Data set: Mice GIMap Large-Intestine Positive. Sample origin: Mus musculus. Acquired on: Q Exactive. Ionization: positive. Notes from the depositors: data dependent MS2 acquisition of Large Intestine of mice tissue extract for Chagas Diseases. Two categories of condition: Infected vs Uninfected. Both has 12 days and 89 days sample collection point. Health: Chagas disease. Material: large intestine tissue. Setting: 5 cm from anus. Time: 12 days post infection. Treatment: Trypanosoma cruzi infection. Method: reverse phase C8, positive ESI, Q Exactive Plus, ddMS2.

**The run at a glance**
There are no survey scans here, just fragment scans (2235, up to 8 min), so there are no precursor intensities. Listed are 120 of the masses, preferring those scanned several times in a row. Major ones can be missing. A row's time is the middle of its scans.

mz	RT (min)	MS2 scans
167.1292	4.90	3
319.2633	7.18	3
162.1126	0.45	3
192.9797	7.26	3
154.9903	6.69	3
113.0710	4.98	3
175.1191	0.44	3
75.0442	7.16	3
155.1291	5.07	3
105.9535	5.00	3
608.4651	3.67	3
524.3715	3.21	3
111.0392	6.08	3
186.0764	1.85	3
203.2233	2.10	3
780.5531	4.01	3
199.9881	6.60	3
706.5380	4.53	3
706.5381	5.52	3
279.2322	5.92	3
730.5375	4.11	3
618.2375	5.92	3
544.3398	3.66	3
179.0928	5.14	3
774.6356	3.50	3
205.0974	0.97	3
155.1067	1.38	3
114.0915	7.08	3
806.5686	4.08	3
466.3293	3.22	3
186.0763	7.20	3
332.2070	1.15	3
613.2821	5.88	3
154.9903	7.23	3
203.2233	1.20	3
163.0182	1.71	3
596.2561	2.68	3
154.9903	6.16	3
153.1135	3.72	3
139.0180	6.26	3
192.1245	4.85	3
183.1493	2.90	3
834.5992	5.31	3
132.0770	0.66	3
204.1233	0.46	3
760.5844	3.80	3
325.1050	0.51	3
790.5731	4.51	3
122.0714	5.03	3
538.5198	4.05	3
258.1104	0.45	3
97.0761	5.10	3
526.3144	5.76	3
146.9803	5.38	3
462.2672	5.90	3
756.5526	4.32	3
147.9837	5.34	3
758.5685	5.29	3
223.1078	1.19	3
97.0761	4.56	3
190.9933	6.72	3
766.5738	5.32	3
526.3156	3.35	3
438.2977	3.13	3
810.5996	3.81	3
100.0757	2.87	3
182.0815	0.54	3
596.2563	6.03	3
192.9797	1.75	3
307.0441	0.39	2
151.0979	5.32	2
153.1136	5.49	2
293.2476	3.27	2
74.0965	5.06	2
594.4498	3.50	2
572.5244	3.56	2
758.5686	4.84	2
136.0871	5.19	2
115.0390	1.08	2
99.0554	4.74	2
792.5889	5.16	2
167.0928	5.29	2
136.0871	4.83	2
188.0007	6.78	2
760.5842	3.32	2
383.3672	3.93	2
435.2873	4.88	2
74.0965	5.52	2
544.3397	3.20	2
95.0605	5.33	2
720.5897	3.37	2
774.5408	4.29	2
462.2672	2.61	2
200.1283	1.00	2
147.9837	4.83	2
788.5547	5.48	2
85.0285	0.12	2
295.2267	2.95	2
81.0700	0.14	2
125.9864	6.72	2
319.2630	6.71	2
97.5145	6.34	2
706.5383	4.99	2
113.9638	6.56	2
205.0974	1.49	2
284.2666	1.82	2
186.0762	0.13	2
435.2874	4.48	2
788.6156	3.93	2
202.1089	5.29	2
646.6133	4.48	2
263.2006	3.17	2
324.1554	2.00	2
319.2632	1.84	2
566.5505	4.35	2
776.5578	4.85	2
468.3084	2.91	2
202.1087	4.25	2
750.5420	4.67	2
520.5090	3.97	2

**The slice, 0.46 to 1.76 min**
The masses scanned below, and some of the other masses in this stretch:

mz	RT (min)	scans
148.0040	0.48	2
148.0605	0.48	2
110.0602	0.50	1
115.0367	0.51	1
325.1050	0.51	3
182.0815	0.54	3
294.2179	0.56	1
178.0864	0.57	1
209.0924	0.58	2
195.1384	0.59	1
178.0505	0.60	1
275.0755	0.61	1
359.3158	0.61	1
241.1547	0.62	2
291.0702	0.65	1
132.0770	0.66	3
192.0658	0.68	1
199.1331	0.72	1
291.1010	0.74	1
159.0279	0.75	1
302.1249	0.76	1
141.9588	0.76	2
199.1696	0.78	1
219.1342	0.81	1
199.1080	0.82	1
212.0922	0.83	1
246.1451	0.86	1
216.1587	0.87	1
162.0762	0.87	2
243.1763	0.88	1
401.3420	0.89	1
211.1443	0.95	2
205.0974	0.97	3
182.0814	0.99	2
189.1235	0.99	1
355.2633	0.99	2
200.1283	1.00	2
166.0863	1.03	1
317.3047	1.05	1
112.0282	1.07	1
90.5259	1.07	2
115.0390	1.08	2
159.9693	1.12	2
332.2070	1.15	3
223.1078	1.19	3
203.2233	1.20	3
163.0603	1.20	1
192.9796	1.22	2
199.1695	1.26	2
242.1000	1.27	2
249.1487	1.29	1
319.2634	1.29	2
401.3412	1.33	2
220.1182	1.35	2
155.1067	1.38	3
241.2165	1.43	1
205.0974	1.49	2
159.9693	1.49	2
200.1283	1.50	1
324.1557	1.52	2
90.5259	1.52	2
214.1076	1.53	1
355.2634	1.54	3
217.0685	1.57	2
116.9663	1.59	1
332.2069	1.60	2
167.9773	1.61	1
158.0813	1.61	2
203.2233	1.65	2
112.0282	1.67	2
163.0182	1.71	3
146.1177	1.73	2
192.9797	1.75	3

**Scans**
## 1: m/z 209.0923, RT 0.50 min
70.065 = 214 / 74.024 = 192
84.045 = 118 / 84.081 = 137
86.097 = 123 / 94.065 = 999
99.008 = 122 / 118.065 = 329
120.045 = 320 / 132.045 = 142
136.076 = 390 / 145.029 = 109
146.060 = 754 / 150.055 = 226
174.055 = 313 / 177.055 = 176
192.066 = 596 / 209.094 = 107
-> Formula C10H12N2O3, ion [M+H]+. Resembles Kynurenine (Nc1ccccc1C(=O)CC(N)C(=O)O) but not peak for peak; possibly an isomer.
Peaks: m/z 74.024 C2H4NO2+; m/z 94.065 C6H8N+; m/z 99.008 C4H3O3+; m/z 118.065 C8H8N+; m/z 120.045 C7H6NO+; m/z 132.045 C8H6NO+; m/z 136.076 C8H10NO+; m/z 146.060 C9H8NO+; m/z 150.055 C8H8NO2+; m/z 174.055 C10H8NO2+; m/z 192.066 C10H10NO3+; m/z 209.094 precursor

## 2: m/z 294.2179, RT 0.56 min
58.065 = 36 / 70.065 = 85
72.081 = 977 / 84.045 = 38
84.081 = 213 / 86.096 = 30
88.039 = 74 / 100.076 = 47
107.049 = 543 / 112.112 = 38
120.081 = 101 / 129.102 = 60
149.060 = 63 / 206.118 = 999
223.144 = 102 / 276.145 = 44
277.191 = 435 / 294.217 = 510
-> The ion is C16H28N3O2+. Estimated probability 0.99.
Peaks: m/z 70.065 C4H8N+; m/z 72.081 C4H10N+; m/z 84.081 C5H10N+; m/z 88.039 C3H6NO2+; m/z 100.076 C5H10NO+; m/z 107.049 C7H7O+; m/z 120.081 C8H10N+; m/z 129.102 C6H13N2O+; m/z 149.060 C9H9O2+; m/z 206.118 C12H16NO2+; m/z 223.144 C12H19N2O2+; m/z 277.191 C16H25N2O2+; m/z 294.217 precursor

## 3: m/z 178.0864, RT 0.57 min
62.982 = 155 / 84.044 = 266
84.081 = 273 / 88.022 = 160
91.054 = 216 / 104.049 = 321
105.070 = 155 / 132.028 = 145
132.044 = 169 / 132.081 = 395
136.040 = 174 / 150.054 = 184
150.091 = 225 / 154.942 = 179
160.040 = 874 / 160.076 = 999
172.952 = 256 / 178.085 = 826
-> [M+H]+ of C10H11NO2, probably 5-Hydroxytryptophol, OCCc1c[nH]c2ccc(O)cc12. Estimated probability 0.81.
Chance of each structure for C10H11NO2 [M+H]+: 5-Hydroxytryptophol, OCCc1c[nH]c2ccc(O)cc12 (81%); not listed (19%)
Peaks: m/z 84.044 C4H6NO+; m/z 91.054 C7H7+; m/z 104.049 C7H6N+; m/z 105.070 C8H9+; m/z 132.044 C8H6NO+; m/z 132.081 C9H10N+; m/z 136.040 C7H6NO2+; m/z 150.091 C9H12NO+; m/z 160.076 C10H10NO+; m/z 178.085 precursor

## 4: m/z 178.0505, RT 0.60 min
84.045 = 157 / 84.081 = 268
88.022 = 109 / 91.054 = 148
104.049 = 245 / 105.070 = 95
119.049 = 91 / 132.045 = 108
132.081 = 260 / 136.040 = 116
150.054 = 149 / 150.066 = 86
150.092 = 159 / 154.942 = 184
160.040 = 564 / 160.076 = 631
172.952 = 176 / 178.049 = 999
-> The ion is C9H8NO3+.

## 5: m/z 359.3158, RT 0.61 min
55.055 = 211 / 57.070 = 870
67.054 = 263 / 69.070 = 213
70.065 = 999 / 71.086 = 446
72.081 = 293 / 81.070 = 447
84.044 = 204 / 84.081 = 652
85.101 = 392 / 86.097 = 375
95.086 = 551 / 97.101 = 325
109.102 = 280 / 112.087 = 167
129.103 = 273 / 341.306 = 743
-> Neutral losses: H2O to 341.306. Fragments with one fitting formula: 129.103 C6H13N2O+, 112.087 C5H10N3+, 109.102 C8H13+, 97.101 C7H13+, 95.086 C7H11+, 86.097 C5H12N+, 85.101 C6H13+, 84.081 C5H10N+, 84.044 C4H6NO+, 81.070 C6H9+, 72.081 C4H10N+, 71.086 C5H11+, 70.065 C4H8N+, 69.070 C5H9+, 67.054 C5H7+, 57.070 C4H9+, 55.055 C4H7+. No confident formula. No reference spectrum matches.

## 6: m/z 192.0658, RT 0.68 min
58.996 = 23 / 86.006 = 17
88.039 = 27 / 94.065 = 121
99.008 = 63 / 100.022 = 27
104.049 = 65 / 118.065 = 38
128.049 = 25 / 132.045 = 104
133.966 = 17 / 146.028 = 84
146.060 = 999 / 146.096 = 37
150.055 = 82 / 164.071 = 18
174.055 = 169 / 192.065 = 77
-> The ion is C10H10NO3+. Estimated probability 1.00.
Peaks: m/z 94.065 C6H8N+; m/z 99.008 C4H3O3+; m/z 104.049 C7H6N+; m/z 132.045 C8H6NO+; m/z 146.060 C9H8NO+; m/z 150.055 C8H8NO2+; m/z 174.055 C10H8NO2+; m/z 192.065 precursor

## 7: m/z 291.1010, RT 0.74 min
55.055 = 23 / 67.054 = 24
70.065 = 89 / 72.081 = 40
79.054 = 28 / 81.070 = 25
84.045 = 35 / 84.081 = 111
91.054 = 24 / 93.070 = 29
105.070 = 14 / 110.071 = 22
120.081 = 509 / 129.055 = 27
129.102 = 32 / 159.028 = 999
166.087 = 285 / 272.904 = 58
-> Fragments with one fitting formula: 120.081 C8H10N+, 84.081 C5H10N+, 70.065 C4H8N+. No confident formula. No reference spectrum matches.

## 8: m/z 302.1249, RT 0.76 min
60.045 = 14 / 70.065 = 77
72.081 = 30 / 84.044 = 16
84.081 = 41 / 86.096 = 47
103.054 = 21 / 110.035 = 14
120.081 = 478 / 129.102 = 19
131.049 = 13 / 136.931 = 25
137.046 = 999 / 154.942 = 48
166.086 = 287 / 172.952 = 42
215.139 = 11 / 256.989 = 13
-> Candidate ion formulas, none certain: C14H16N5O3+ 0.86; C14H24NO2S2+ 0.09. Top candidate: [M+H]+ of C14H15N5O3. Under C14H16N5O3+: fragment formulas: 166.086 C9H12NO2+, 137.046 C5H5N4O+, 120.081 C8H10N+, 84.081 C5H10N+, 70.065 C4H8N+. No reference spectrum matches.

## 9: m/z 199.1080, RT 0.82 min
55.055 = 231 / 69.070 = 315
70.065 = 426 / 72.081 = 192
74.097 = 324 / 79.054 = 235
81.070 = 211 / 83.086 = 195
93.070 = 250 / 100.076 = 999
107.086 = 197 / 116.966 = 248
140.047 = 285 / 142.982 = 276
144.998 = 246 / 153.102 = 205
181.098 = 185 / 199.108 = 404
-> The ion is C9H15N2O3+. Estimated probability 0.99.
Peaks: m/z 55.055 C4H7+; m/z 69.070 C5H9+; m/z 70.065 C4H8N+; m/z 72.081 C4H10N+; m/z 74.097 C4H12N+; m/z 79.054 C6H7+; m/z 81.070 C6H9+; m/z 83.086 C6H11+; m/z 93.070 C7H9+; m/z 100.076 C5H10NO+; m/z 107.086 C8H11+; m/z 140.047 C7H8O3+•; m/z 153.102 C8H13N2O+; m/z 181.098 C9H13N2O2+; m/z 199.108 precursor

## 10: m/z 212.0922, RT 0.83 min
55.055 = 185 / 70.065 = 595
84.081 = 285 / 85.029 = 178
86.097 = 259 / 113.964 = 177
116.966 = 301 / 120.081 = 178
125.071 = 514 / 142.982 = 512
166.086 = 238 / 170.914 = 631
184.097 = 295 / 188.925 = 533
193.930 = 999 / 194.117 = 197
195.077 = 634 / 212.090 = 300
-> The ion is C10H14NO4+. This scan alone may not settle the call.

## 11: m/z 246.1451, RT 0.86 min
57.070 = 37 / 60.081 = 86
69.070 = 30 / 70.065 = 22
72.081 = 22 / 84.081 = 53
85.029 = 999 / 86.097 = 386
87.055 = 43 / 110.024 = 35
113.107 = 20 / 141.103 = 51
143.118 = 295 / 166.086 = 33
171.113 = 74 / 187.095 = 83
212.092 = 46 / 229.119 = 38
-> C10H20N3O4+; most likely C10H19N3O4 as [M+H]+. No structure assigned. Estimated probability 0.98.
Peaks: m/z 60.081 C3H10N+; m/z 84.081 C5H10N+; m/z 85.029 C4H5O2+; m/z 86.097 C5H12N+; m/z 87.055 C3H7N2O+; m/z 141.103 C7H13N2O+; m/z 143.118 C7H15N2O+; m/z 171.113 C8H15N2O2+

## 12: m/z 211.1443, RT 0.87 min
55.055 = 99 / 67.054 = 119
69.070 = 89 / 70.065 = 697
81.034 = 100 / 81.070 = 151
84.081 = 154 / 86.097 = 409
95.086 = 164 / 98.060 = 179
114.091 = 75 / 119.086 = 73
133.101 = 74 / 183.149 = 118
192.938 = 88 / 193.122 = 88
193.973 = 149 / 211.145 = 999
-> C11H19N2O2+; most likely C11H18N2O2 as [M+H]+. No structure assigned. Estimated probability 0.99.
Chance of each structure for C11H18N2O2 [M+H]+: Cyclo(proline-leucine), CC(C)CC1NC(=O)C2CCCN2C1=O (48%); not listed (52%)
Peaks: m/z 55.055 C4H7+; m/z 67.054 C5H7+; m/z 69.070 C5H9+; m/z 70.065 C4H8N+; m/z 81.034 C5H5O+; m/z 81.070 C6H9+; m/z 84.081 C5H10N+; m/z 86.097 C5H12N+; m/z 95.086 C7H11+; m/z 98.060 C5H8NO+; m/z 114.091 C6H12NO+; m/z 119.086 C9H11+; m/z 133.101 C10H13+; m/z 183.149 C10H19N2O+; m/z 211.145 precursor

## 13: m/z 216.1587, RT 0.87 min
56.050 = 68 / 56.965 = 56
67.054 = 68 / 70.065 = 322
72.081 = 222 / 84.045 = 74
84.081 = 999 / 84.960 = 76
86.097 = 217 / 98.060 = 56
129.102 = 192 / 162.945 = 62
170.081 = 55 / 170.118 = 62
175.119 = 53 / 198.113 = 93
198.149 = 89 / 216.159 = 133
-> C11H22NO3+; most likely C11H21NO3 as [M+H]+. No structure assigned. Estimated probability 0.82.
Peaks: m/z 56.050 C3H6N+; m/z 67.054 C5H7+; m/z 70.065 C4H8N+; m/z 72.081 C4H10N+; m/z 84.045 C4H6NO+; m/z 84.081 C5H10N+; m/z 86.097 C5H12N+; m/z 98.060 C5H8NO+; m/z 170.118 C9H16NO2+; m/z 198.149 C11H20NO2+; m/z 216.159 precursor

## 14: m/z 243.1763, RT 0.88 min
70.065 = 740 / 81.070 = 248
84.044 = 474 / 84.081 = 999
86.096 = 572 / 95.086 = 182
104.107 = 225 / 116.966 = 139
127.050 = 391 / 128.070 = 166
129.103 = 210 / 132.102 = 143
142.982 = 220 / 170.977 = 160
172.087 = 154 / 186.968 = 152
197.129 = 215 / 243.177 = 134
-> Fragments with one fitting formula: 95.086 C7H11+, 81.070 C6H9+. No confident formula. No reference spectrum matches.

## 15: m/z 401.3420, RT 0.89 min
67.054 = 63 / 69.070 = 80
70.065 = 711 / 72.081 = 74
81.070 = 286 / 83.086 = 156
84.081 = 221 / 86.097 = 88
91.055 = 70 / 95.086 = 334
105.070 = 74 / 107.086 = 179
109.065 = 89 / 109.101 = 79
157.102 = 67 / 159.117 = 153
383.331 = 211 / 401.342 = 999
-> Neutral losses: H2O to 383.331. Fragments with one fitting formula: 159.117 C12H15+, 157.102 C12H13+, 109.101 C8H13+, 109.065 C7H9O+, 107.086 C8H11+, 105.070 C8H9+, 95.086 C7H11+, 91.055 C7H7+, 86.097 C5H12N+, 84.081 C5H10N+, 83.086 C6H11+, 81.070 C6H9+, 72.081 C4H10N+, 70.065 C4H8N+, 69.070 C5H9+, 67.054 C5H7+. No confident formula. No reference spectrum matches.

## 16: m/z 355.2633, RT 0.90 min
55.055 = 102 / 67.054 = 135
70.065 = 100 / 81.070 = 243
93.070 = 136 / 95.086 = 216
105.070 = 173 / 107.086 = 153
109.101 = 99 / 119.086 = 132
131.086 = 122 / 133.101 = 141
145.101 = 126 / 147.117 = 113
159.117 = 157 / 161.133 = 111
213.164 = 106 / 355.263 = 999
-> Fragments with one fitting formula: 161.133 C12H17+, 159.117 C12H15+, 147.117 C11H15+, 145.101 C11H13+, 133.101 C10H13+, 131.086 C10H11+, 119.086 C9H11+, 109.101 C8H13+, 107.086 C8H11+, 105.070 C8H9+, 95.086 C7H11+, 93.070 C7H9+, 81.070 C6H9+, 70.065 C4H8N+, 67.054 C5H7+, 55.055 C4H7+. No confident formula. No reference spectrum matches.

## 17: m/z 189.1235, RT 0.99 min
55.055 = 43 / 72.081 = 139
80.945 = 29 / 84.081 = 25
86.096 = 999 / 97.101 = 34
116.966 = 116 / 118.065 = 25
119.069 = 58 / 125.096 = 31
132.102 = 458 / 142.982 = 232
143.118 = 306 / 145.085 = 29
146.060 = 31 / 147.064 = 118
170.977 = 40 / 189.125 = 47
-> C8H17N2O3+; most likely C8H16N2O3 as [M+H]+. No structure assigned. Estimated probability 0.92.
Chance of each structure for C8H16N2O3 [M+H]+: Gly-Ile, CCC(C)C(NC(=O)CN)C(=O)O (15%); Gly-Leu, CC(C)CC(NC(=O)CN)C(=O)O (12%); not listed (73%)
Peaks: m/z 55.055 C4H7+; m/z 72.081 C4H10N+; m/z 86.096 C5H12N+; m/z 132.102 C6H14NO2+; m/z 143.118 C7H15N2O+; m/z 189.125 precursor

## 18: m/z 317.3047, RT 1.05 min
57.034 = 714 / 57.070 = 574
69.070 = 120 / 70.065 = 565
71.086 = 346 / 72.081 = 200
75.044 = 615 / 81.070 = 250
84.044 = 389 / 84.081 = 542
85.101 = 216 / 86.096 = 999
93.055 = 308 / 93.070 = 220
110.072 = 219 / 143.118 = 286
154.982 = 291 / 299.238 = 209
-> Fragments with one fitting formula: 110.072 C5H8N3+, 93.070 C7H9+, 93.055 C3H9O3+, 86.096 C5H12N+, 85.101 C6H13+, 84.081 C5H10N+, 84.044 C4H6NO+, 81.070 C6H9+, 75.044 C3H7O2+, 72.081 C4H10N+, 71.086 C5H11+, 70.065 C4H8N+, 69.070 C5H9+, 57.070 C4H9+, 57.034 C3H5O+. No confident formula. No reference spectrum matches.

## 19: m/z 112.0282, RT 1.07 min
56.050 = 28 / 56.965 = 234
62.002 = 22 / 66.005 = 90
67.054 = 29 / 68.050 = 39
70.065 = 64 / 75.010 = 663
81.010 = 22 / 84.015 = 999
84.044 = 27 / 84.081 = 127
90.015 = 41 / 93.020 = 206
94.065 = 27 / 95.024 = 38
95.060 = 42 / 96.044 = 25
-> No confident formula. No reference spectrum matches.

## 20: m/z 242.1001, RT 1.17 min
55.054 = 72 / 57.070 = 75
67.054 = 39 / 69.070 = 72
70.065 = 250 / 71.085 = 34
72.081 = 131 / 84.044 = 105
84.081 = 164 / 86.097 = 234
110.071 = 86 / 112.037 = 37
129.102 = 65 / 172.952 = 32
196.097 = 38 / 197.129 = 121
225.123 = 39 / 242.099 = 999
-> C9H17NNaO5+; most likely C9H17NO5 as [M+Na]+. No structure assigned. Estimated probability 0.96.
Chance of each structure for C9H17NO5 [M+Na]+: pantothenic acid, CC(C)(CO)C(O)C(=O)NCCC(=O)O (36%); CC(C)(CO)C(O)C(=O)OCCC(N)=O (4%); not listed (60%)
Peaks: m/z 55.054 C4H7+; m/z 57.070 C4H9+; m/z 67.054 C5H7+; m/z 69.070 C5H9+; m/z 70.065 C4H8N+; m/z 71.085 C5H11+; m/z 72.081 C4H10N+; m/z 84.044 C4H6NO+; m/z 84.081 C5H10N+; m/z 86.097 C5H12N+; m/z 112.037 C3H7NNaO2+; m/z 242.099 precursor

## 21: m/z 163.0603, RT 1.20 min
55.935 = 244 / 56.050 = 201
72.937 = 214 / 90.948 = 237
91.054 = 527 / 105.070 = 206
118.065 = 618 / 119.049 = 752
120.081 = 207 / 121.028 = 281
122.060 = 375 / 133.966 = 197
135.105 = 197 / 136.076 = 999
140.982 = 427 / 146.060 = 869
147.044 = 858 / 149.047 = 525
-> Fragments with one fitting formula: 56.050 C3H6N+. No confident formula. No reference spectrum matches.

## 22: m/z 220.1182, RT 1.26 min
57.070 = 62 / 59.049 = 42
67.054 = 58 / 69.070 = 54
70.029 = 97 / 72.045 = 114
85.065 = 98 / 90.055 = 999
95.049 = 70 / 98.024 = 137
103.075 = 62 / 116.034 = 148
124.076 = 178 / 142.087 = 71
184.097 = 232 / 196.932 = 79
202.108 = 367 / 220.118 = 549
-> Elutes with scan 20, and together they fit one molecule, C9H17NO5, as [M+Na]+ there and [M+H]+ here. Neutral formula C9H17NO5 ([M+H]+); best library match pantothenic acid, SMILES CC(C)(CO)C(O)C(=O)NCCC(=O)O.
Peaks: m/z 57.070 C4H9+; m/z 59.049 C3H7O+; m/z 67.054 C5H7+; m/z 69.070 C5H9+; m/z 70.029 C3H4NO+; m/z 72.045 C3H6NO+; m/z 85.065 C5H9O+; m/z 90.055 C3H8NO2+; m/z 95.049 C6H7O+; m/z 98.024 C4H4NO2+; m/z 103.075 C5H11O2+ (*C(O)C(C)(C)CO); m/z 116.034 C4H6NO3+ (*C(=O)NCCC(=O)O); m/z 124.076 C7H10NO+; m/z 142.087 C7H12NO2+; m/z 184.097 C9H14NO3+; m/z 202.108 C9H16NO4+; m/z 220.118 precursor

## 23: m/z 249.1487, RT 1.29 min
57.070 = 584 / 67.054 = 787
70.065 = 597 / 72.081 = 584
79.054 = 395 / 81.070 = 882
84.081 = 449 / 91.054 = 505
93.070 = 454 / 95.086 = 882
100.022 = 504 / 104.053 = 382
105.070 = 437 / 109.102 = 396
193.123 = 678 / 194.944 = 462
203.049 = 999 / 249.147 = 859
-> Fragments with one fitting formula: 109.102 C8H13+, 105.070 C8H9+, 95.086 C7H11+, 93.070 C7H9+, 91.054 C7H7+, 84.081 C5H10N+, 81.070 C6H9+, 79.054 C6H7+, 72.081 C4H10N+, 70.065 C4H8N+, 67.054 C5H7+, 57.070 C4H9+. No confident formula. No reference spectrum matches.

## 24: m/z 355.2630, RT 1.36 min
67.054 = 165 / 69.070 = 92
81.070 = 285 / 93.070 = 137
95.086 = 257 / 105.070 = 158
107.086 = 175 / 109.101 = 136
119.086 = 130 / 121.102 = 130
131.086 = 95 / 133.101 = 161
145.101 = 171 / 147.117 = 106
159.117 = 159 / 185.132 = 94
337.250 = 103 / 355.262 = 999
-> Formula only (level 4): ion C24H35O2+; adduct uncertain.
Peaks: m/z 67.054 C5H7+; m/z 69.070 C5H9+; m/z 81.070 C6H9+; m/z 93.070 C7H9+; m/z 95.086 C7H11+; m/z 105.070 C8H9+; m/z 107.086 C8H11+; m/z 109.101 C8H13+; m/z 119.086 C9H11+; m/z 121.102 C9H13+; m/z 131.086 C10H11+; m/z 133.101 C10H13+; m/z 145.101 C11H13+; m/z 147.117 C11H15+; m/z 159.117 C12H15+; m/z 185.132 C14H17+; m/z 355.262 precursor

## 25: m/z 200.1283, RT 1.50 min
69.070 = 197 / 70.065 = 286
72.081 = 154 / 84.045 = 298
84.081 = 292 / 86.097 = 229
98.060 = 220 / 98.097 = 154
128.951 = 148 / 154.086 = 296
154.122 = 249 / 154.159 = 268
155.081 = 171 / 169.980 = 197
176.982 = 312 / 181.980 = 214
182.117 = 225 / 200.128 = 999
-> Best ion formula, uncertain: C10H18NO3+. Estimated probability 0.69.
Peaks: m/z 69.070 C5H9+; m/z 70.065 C4H8N+; m/z 72.081 C4H10N+; m/z 84.045 C4H6NO+; m/z 84.081 C5H10N+; m/z 86.097 C5H12N+; m/z 98.060 C5H8NO+; m/z 98.097 C6H12N+; m/z 154.086 C8H12NO2+; m/z 154.122 C9H16NO+; m/z 182.117 C10H16NO2+; m/z 200.128 precursor

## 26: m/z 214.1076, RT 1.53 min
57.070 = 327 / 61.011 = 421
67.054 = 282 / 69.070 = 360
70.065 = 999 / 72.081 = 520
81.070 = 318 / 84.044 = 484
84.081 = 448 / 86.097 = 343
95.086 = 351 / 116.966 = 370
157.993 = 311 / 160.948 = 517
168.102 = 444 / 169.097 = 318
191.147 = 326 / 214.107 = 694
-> C10H16NO4+; most likely C10H15NO4 as [M+H]+. No structure assigned. Estimated probability 0.72.
Peaks: m/z 57.070 C4H9+; m/z 67.054 C5H7+; m/z 69.070 C5H9+; m/z 70.065 C4H8N+; m/z 72.081 C4H10N+; m/z 81.070 C6H9+; m/z 84.044 C4H6NO+; m/z 84.081 C5H10N+; m/z 86.097 C5H12N+; m/z 95.086 C7H11+; m/z 168.102 C9H14NO2+; m/z 214.107 precursor

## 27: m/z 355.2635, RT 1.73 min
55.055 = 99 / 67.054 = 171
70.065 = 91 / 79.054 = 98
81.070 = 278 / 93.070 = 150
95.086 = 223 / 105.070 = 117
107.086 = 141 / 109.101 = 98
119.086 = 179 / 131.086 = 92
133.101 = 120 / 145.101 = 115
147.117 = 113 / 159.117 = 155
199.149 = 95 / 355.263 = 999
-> Fragments with one fitting formula: 159.117 C12H15+, 147.117 C11H15+, 145.101 C11H13+, 133.101 C10H13+, 131.086 C10H11+, 119.086 C9H11+, 109.101 C8H13+, 107.086 C8H11+, 105.070 C8H9+, 95.086 C7H11+, 93.070 C7H9+, 81.070 C6H9+, 79.054 C6H7+, 70.065 C4H8N+, 67.054 C5H7+, 55.055 C4H7+. No confident formula. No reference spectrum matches.

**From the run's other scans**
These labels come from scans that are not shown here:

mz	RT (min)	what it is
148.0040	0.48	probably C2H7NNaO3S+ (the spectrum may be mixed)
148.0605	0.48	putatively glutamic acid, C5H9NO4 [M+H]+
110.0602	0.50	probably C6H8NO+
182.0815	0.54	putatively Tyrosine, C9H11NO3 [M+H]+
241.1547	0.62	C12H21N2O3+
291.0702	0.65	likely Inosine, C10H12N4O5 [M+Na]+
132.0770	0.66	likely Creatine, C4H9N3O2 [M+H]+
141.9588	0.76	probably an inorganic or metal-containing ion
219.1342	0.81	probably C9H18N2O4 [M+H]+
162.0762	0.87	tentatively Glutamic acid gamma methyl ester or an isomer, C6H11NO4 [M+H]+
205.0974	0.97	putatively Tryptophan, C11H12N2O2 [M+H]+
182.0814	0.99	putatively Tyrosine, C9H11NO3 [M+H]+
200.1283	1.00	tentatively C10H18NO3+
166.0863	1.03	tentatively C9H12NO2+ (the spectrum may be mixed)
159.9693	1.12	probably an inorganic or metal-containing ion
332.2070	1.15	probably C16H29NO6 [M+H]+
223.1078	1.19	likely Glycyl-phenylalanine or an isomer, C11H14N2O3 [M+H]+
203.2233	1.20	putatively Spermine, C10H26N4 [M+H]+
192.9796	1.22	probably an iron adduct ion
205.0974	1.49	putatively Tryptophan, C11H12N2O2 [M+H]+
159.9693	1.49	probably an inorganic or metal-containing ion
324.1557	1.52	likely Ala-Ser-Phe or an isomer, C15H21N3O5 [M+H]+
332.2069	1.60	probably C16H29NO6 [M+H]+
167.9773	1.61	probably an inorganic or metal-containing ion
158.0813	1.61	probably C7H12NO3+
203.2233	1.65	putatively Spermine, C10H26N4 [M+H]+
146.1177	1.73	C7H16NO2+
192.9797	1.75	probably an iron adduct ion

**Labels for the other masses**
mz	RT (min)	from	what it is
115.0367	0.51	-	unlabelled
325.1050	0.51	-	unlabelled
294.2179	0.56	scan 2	C16H28N3O2+
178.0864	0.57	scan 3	likely 5-Hydroxytryptophol, C10H11NO2 [M+H]+
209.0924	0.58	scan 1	tentatively Kynurenine or an isomer, C10H12N2O3 [M+H]+
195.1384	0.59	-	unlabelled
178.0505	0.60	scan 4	probably C9H8NO3+
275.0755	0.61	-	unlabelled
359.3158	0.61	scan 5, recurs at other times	unlabelled (perhaps background, or a peak's tail)
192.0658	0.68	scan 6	C10H10NO3+
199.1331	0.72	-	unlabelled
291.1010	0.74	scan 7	unlabelled
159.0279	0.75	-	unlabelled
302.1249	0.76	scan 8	unlabelled
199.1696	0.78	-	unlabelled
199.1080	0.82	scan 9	C9H15N2O3+
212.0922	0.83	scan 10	probably C10H14NO4+
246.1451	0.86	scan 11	probably C10H19N3O4 [M+H]+
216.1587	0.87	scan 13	probably C11H21NO3 [M+H]+
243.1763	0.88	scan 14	unlabelled
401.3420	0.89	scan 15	unlabelled
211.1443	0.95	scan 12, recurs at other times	probably C11H18N2O2 [M+H]+ (perhaps background, or a peak's tail)
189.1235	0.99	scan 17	probably C8H16N2O3 [M+H]+
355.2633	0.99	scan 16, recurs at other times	unlabelled (perhaps background, or a peak's tail)
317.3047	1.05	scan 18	unlabelled
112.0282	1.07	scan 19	unlabelled
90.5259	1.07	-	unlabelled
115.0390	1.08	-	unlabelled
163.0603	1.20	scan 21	unlabelled
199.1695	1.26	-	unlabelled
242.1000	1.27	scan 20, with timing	probably [M+Na]+ of the molecule that gives 220.1182 (putatively pantothenic acid)
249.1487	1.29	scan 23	unlabelled
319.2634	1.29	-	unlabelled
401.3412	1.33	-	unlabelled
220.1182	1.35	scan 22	putatively pantothenic acid, C9H17NO5 [M+H]+
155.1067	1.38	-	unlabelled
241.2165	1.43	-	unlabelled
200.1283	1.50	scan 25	tentatively C10H18NO3+
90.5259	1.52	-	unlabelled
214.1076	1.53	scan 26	probably C10H15NO4 [M+H]+
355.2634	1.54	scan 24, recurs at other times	C24H35O2+ (perhaps background, or a peak's tail)
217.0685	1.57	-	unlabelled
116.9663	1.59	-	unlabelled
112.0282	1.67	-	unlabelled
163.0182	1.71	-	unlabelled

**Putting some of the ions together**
- At 1.35 min, 2 masses probably come from one molecule, putatively pantothenic acid (C9H17NO5): 220.1182 [M+H]+ and 242.1000 [M+Na]+.